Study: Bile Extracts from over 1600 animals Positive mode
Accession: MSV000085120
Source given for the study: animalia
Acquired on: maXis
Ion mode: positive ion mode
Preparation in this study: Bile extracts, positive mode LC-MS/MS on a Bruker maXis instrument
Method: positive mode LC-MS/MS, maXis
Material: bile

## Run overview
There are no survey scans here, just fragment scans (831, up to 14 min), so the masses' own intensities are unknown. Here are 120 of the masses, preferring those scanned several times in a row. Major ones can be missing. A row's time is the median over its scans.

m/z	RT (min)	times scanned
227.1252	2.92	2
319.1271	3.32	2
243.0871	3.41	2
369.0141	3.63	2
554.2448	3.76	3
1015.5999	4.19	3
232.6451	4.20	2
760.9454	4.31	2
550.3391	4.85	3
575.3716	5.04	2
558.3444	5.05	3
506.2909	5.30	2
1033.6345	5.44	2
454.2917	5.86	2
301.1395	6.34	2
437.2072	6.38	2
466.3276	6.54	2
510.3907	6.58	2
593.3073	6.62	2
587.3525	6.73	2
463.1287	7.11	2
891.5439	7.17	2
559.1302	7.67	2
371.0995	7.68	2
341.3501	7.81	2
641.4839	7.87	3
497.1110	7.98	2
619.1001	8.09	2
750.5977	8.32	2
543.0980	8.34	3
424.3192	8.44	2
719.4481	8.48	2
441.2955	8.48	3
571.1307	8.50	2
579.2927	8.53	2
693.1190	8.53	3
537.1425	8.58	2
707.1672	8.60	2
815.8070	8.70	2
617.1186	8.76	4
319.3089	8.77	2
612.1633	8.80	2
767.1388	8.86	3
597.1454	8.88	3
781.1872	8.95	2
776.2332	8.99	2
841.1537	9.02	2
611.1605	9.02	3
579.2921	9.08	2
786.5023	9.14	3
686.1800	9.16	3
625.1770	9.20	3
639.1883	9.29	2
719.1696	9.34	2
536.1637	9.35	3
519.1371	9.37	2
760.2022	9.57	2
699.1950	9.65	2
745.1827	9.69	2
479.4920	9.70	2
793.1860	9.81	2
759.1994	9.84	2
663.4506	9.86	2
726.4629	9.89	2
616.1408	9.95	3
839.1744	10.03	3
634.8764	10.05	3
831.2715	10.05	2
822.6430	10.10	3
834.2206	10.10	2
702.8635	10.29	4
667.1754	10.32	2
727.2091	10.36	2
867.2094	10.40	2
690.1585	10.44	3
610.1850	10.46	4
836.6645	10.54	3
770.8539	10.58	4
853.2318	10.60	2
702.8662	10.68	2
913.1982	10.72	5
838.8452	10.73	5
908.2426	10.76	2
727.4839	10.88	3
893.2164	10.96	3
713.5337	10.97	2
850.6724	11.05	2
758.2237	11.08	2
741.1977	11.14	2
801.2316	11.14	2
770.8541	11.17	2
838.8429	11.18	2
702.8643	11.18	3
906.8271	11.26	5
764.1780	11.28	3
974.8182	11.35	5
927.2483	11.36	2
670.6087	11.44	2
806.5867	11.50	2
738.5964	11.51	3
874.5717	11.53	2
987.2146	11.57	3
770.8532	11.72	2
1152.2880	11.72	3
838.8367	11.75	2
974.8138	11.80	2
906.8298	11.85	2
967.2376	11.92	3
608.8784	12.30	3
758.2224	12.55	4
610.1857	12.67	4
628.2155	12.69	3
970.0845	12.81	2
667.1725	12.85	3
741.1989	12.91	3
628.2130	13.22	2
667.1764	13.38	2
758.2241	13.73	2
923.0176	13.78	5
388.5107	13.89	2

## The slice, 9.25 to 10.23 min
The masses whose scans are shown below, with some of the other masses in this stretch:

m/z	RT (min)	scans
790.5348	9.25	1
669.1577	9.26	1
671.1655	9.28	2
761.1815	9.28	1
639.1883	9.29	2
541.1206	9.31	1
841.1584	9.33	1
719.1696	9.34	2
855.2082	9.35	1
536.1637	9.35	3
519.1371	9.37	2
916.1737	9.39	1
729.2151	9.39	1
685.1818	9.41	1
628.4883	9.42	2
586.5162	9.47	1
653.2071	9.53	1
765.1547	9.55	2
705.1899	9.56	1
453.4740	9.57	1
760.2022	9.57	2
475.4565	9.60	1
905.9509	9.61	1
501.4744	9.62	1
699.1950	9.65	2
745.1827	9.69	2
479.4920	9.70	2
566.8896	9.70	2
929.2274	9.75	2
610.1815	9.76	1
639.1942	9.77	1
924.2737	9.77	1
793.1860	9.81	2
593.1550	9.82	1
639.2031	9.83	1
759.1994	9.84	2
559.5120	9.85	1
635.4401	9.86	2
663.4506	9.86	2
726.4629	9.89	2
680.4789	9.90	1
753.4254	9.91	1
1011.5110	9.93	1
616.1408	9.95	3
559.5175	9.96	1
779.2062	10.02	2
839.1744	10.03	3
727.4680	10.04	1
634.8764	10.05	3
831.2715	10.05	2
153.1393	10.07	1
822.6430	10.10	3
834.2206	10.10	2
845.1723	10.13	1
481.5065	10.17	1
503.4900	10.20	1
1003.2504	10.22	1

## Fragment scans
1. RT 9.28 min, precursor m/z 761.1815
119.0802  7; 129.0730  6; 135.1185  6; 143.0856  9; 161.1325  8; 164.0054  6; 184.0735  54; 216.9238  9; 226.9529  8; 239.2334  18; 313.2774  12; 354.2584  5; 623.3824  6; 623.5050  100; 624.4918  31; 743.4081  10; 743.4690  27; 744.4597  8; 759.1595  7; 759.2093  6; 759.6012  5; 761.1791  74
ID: Low-mass fragments fit 161.1325 C12H17+, 143.0856 C11H11+, 119.0802 C4H11N2O2+.

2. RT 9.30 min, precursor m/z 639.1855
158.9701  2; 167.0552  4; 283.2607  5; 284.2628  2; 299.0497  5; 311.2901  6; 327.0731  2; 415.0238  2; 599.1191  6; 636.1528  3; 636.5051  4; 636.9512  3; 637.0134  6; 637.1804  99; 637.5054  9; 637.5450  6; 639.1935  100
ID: Candidate ion formulas, none certain: C29H35O16+, score 0.21.

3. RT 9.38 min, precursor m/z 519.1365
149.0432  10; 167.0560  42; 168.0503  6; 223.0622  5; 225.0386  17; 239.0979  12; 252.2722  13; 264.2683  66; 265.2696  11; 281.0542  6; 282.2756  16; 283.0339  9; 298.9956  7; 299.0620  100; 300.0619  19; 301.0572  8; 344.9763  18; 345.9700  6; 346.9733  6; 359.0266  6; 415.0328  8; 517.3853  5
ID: Likely siloxane background ion. (p = 0.95)

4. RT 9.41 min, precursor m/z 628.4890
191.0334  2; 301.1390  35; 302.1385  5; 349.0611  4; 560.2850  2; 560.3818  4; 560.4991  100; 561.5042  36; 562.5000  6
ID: Best ion formula, uncertain: C37H67NNaO5+. Another ion of the same compound would help confirm this. (p = 0.57).
Assigned peaks: 301.1390 C16H22NaO4+

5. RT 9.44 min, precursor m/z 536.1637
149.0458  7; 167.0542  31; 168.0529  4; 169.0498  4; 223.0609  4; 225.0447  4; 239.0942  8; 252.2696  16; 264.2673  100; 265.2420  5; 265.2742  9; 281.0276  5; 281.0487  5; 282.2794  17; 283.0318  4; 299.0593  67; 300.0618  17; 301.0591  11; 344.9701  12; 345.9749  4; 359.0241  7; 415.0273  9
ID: Likely siloxane background ion. A better scan would help confirm this. (p = 0.93)

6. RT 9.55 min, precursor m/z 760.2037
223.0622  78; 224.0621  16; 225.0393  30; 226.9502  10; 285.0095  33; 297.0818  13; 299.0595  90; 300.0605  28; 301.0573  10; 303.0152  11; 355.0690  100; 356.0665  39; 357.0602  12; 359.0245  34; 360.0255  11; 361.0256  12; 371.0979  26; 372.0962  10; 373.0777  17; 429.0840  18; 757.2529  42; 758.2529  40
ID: Likely siloxane background ion. (p = 0.95)

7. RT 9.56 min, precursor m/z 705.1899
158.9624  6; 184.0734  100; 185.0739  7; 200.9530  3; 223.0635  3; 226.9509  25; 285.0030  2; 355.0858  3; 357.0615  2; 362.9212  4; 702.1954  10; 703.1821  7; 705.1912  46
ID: Likely siloxane background ion. A better scan would help confirm this. (p = 0.86)

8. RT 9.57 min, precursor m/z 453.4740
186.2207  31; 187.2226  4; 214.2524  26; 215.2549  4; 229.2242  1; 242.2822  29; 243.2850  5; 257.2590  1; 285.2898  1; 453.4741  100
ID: Likely 1-dodecyl-3-hexadecylurea, CCCCCCCCCCCCCCCCNC(=O)NCCCCCCCCCCCC or a close isomer (C29H60N2O, [M+H]+). (p = 0.74).
Assigned peaks: 186.2207 C12H28N+; 214.2524 C14H32N+; 242.2822 C16H36N+; 453.4741 precursor

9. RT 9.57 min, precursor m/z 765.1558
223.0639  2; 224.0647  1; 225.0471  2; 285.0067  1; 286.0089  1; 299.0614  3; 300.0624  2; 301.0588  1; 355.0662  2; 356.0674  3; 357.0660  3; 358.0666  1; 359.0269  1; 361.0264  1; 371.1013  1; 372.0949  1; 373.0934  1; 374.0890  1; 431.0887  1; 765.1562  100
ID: Likely siloxane background ion. A better scan would help confirm this. (p = 0.93)

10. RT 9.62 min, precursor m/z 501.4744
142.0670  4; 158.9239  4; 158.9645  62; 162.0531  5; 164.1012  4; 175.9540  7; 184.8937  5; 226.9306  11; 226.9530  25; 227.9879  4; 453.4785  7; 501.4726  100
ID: Best ion formula, uncertain: C31H62N2NaO+. Another ion of the same compound would help confirm this.

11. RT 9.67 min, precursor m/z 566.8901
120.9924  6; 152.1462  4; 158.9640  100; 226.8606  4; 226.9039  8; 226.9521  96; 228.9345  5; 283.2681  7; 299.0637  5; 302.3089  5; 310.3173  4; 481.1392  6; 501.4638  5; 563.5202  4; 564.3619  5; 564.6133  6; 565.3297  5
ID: Likely salt cluster ion. (p = 0.86)

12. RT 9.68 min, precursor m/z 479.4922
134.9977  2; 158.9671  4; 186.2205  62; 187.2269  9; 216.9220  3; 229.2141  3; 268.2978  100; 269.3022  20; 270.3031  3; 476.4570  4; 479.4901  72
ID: C31H63N2O+; most likely C31H62N2O as [M+H]+. No structure assigned. A better scan would help confirm this. (p = 0.84).
Ranked candidates for C31H62N2O [M+H]+: CCCCCCCCC=CCCCCCCCCNC(=O)NCCCCCCCCCCCC (in silico) 17%; none of these 83%
Assigned peaks: 186.2205 C12H28N+; 268.2978 C18H38N+; 479.4901 precursor

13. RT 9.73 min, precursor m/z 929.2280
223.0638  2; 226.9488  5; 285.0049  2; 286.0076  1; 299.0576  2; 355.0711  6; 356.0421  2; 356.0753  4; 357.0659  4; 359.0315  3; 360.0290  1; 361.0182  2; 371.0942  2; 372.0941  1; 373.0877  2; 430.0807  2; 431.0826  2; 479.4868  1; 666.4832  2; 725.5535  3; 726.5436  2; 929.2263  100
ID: Likely siloxane background ion. A better scan would help confirm this. (p = 0.93)

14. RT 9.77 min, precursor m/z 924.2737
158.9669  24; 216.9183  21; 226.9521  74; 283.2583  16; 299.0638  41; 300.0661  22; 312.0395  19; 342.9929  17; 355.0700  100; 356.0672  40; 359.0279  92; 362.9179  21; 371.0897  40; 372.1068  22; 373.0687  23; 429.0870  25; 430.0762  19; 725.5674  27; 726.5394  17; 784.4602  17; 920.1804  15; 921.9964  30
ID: Likely siloxane background ion. A better scan would help confirm this. (p = 0.91)

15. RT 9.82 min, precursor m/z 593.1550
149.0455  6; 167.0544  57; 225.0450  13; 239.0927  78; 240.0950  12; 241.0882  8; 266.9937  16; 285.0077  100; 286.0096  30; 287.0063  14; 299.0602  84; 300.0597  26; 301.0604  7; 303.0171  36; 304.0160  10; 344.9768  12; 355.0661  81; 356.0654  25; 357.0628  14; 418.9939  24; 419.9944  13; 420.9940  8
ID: Likely siloxane background ion. (p = 0.95)

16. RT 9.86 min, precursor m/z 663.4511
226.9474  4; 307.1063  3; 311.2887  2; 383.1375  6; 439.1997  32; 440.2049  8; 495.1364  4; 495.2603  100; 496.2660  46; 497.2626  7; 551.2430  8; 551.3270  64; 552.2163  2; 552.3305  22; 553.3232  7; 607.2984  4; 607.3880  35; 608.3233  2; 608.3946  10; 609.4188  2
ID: The ion is C42H64O4P+. Much of the strong signal is not assigned to this ion.

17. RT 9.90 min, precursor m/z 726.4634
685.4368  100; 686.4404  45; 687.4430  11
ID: Candidate ion formulas, none certain: C35H68NO14+, score 0.17.

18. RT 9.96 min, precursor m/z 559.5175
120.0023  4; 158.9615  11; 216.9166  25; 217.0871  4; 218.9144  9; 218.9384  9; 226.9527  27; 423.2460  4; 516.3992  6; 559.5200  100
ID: Likely inorganic or metal-containing ion. (p = 0.80)

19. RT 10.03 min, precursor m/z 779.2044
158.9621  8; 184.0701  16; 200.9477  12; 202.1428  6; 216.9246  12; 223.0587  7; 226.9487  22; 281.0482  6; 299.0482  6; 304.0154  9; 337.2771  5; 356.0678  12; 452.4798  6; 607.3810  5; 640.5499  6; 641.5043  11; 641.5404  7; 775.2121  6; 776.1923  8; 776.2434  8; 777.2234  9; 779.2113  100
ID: Likely siloxane background ion. A better scan would help confirm this. (p = 0.93)

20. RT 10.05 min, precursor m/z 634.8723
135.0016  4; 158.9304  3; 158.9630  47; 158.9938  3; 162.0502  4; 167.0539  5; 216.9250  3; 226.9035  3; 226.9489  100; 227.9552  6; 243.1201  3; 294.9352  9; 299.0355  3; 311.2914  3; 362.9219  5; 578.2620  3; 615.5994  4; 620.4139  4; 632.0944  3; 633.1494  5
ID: Likely salt cluster ion. (p = 0.80)

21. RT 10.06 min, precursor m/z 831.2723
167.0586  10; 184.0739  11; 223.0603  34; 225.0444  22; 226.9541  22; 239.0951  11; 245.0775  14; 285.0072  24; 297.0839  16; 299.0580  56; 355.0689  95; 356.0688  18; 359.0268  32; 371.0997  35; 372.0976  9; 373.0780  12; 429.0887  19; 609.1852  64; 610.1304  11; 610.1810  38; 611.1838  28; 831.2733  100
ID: Likely siloxane background ion. (p = 0.95)

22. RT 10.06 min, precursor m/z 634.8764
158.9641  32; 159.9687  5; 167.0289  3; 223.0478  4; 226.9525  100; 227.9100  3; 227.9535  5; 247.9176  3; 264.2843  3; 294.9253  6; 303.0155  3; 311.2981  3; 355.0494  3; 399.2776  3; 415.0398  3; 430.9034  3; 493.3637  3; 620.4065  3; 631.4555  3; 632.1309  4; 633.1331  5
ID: Likely salt cluster ion. (p = 0.80)

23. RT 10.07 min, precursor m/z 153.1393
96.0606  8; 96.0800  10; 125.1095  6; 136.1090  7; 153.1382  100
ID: Best ion formula, uncertain: C9H17N2+. A better scan would help confirm this.

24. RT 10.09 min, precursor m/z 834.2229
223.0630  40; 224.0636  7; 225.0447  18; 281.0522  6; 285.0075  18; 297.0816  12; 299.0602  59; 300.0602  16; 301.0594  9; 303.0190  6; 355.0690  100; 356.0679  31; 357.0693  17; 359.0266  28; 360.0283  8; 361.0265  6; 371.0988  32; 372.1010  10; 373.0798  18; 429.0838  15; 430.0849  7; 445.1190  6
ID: Likely siloxane background ion. (p = 0.95)

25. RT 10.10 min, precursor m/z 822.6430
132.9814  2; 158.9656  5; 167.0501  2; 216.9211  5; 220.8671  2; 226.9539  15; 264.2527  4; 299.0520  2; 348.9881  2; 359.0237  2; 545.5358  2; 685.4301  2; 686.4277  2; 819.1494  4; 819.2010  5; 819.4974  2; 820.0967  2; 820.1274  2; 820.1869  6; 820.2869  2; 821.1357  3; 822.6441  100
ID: Best ion formula, uncertain: C46H89NNaO9+. A better scan would help confirm this.

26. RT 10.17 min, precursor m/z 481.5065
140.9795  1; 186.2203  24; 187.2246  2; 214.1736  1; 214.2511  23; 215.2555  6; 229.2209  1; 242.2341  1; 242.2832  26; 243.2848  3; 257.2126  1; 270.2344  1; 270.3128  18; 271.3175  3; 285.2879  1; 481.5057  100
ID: C31H65N2O+; most likely C31H64N2O as [M+H]+. No structure assigned. (p = 0.88).
Ranked candidates for C31H64N2O [M+H]+: 1-dodecyl-3-octadecylurea, CCCCCCCCCCCCCCCCCCNC(=O)NCCCCCCCCCCCC 21%; CCCCCCCCCCCCCCCCNC(=O)NCCCCCCCCCCCCCC (in silico) 17%; none of these 62%
Assigned peaks: 186.2203 C12H28N+; 214.2511 C14H32N+; 242.2832 C16H36N+; 481.5057 precursor

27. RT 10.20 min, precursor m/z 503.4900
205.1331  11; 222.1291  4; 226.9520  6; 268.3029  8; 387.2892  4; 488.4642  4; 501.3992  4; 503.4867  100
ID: Comes out with scan 26, and the two masses fit one molecule, C31H64N2O, as [M+H]+ there and [M+Na]+ here. The ion is then C31H64N2NaO+.

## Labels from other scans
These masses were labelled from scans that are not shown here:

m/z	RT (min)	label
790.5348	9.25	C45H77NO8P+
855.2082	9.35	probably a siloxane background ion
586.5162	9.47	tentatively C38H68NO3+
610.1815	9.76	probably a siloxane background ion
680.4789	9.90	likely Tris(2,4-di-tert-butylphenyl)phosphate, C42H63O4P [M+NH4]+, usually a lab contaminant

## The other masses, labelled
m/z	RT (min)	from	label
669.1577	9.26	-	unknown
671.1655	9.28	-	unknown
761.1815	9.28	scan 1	unknown
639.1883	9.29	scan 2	unknown
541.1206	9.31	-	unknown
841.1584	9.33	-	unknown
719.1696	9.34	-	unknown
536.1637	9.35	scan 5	probably a siloxane background ion
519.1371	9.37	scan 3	probably a siloxane background ion
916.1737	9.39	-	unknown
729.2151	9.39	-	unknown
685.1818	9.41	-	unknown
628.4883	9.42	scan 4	tentatively C37H67NNaO5+
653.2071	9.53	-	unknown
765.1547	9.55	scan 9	probably a siloxane background ion
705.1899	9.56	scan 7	probably a siloxane background ion
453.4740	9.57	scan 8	likely 1-dodecyl-3-hexadecylurea or an isomer, C29H60N2O [M+H]+, usually a lab contaminant
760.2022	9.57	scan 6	probably a siloxane background ion
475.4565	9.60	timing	probably [M+Na]+ of the molecule that gives 453.4740 (likely 1-dodecyl-3-hexadecylurea or an isomer), usually a lab contaminant
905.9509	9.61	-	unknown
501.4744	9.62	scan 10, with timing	probably [M+Na]+ of the molecule that gives 479.4920 (C31H62N2O)
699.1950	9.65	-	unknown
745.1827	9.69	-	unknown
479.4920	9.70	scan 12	probably C31H62N2O [M+H]+
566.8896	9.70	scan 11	probably a salt cluster ion
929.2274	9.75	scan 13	probably a siloxane background ion
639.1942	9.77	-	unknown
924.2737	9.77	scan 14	probably a siloxane background ion
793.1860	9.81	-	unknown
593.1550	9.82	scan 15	probably a siloxane background ion
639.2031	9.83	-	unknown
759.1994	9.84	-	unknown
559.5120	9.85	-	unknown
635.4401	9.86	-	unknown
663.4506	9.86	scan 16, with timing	probably [M+H]+ of the molecule that gives 680.4789 (likely Tris(2,4-di-tert-butylphenyl)phosphate), usually a lab contaminant
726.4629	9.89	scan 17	unknown
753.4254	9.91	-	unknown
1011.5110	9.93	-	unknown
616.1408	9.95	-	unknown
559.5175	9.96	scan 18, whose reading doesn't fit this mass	unknown
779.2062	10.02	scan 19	probably a siloxane background ion
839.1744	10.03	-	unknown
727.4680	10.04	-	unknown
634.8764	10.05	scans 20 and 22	probably a salt cluster ion
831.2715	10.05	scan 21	probably a siloxane background ion
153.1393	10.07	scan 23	tentatively C9H17N2+
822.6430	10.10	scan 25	tentatively C46H89NNaO9+
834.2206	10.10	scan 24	probably a siloxane background ion
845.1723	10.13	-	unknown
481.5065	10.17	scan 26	probably C31H64N2O [M+H]+
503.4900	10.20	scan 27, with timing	probably [M+Na]+ of the molecule that gives 481.5065 (C31H64N2O)
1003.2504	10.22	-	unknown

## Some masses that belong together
- At 9.57 min, 2 masses probably come from one molecule, likely 1-dodecyl-3-hexadecylurea or an isomer (C29H60N2O), usually a lab contaminant: 453.4740 [M+H]+ and 475.4565 [M+Na]+.
- At 9.70 min, 2 masses probably come from one molecule, C31H62N2O: 479.4920 [M+H]+ and 501.4744 [M+Na]+.
- At 9.90 min, 2 masses probably come from one molecule, likely Tris(2,4-di-tert-butylphenyl)phosphate (C42H63O4P), usually a lab contaminant: 680.4789 [M+NH4]+ and 663.4506 [M+H]+.
- At 10.17 min, 2 masses probably come from one molecule, C31H64N2O: 481.5065 [M+H]+ and 503.4900 [M+Na]+.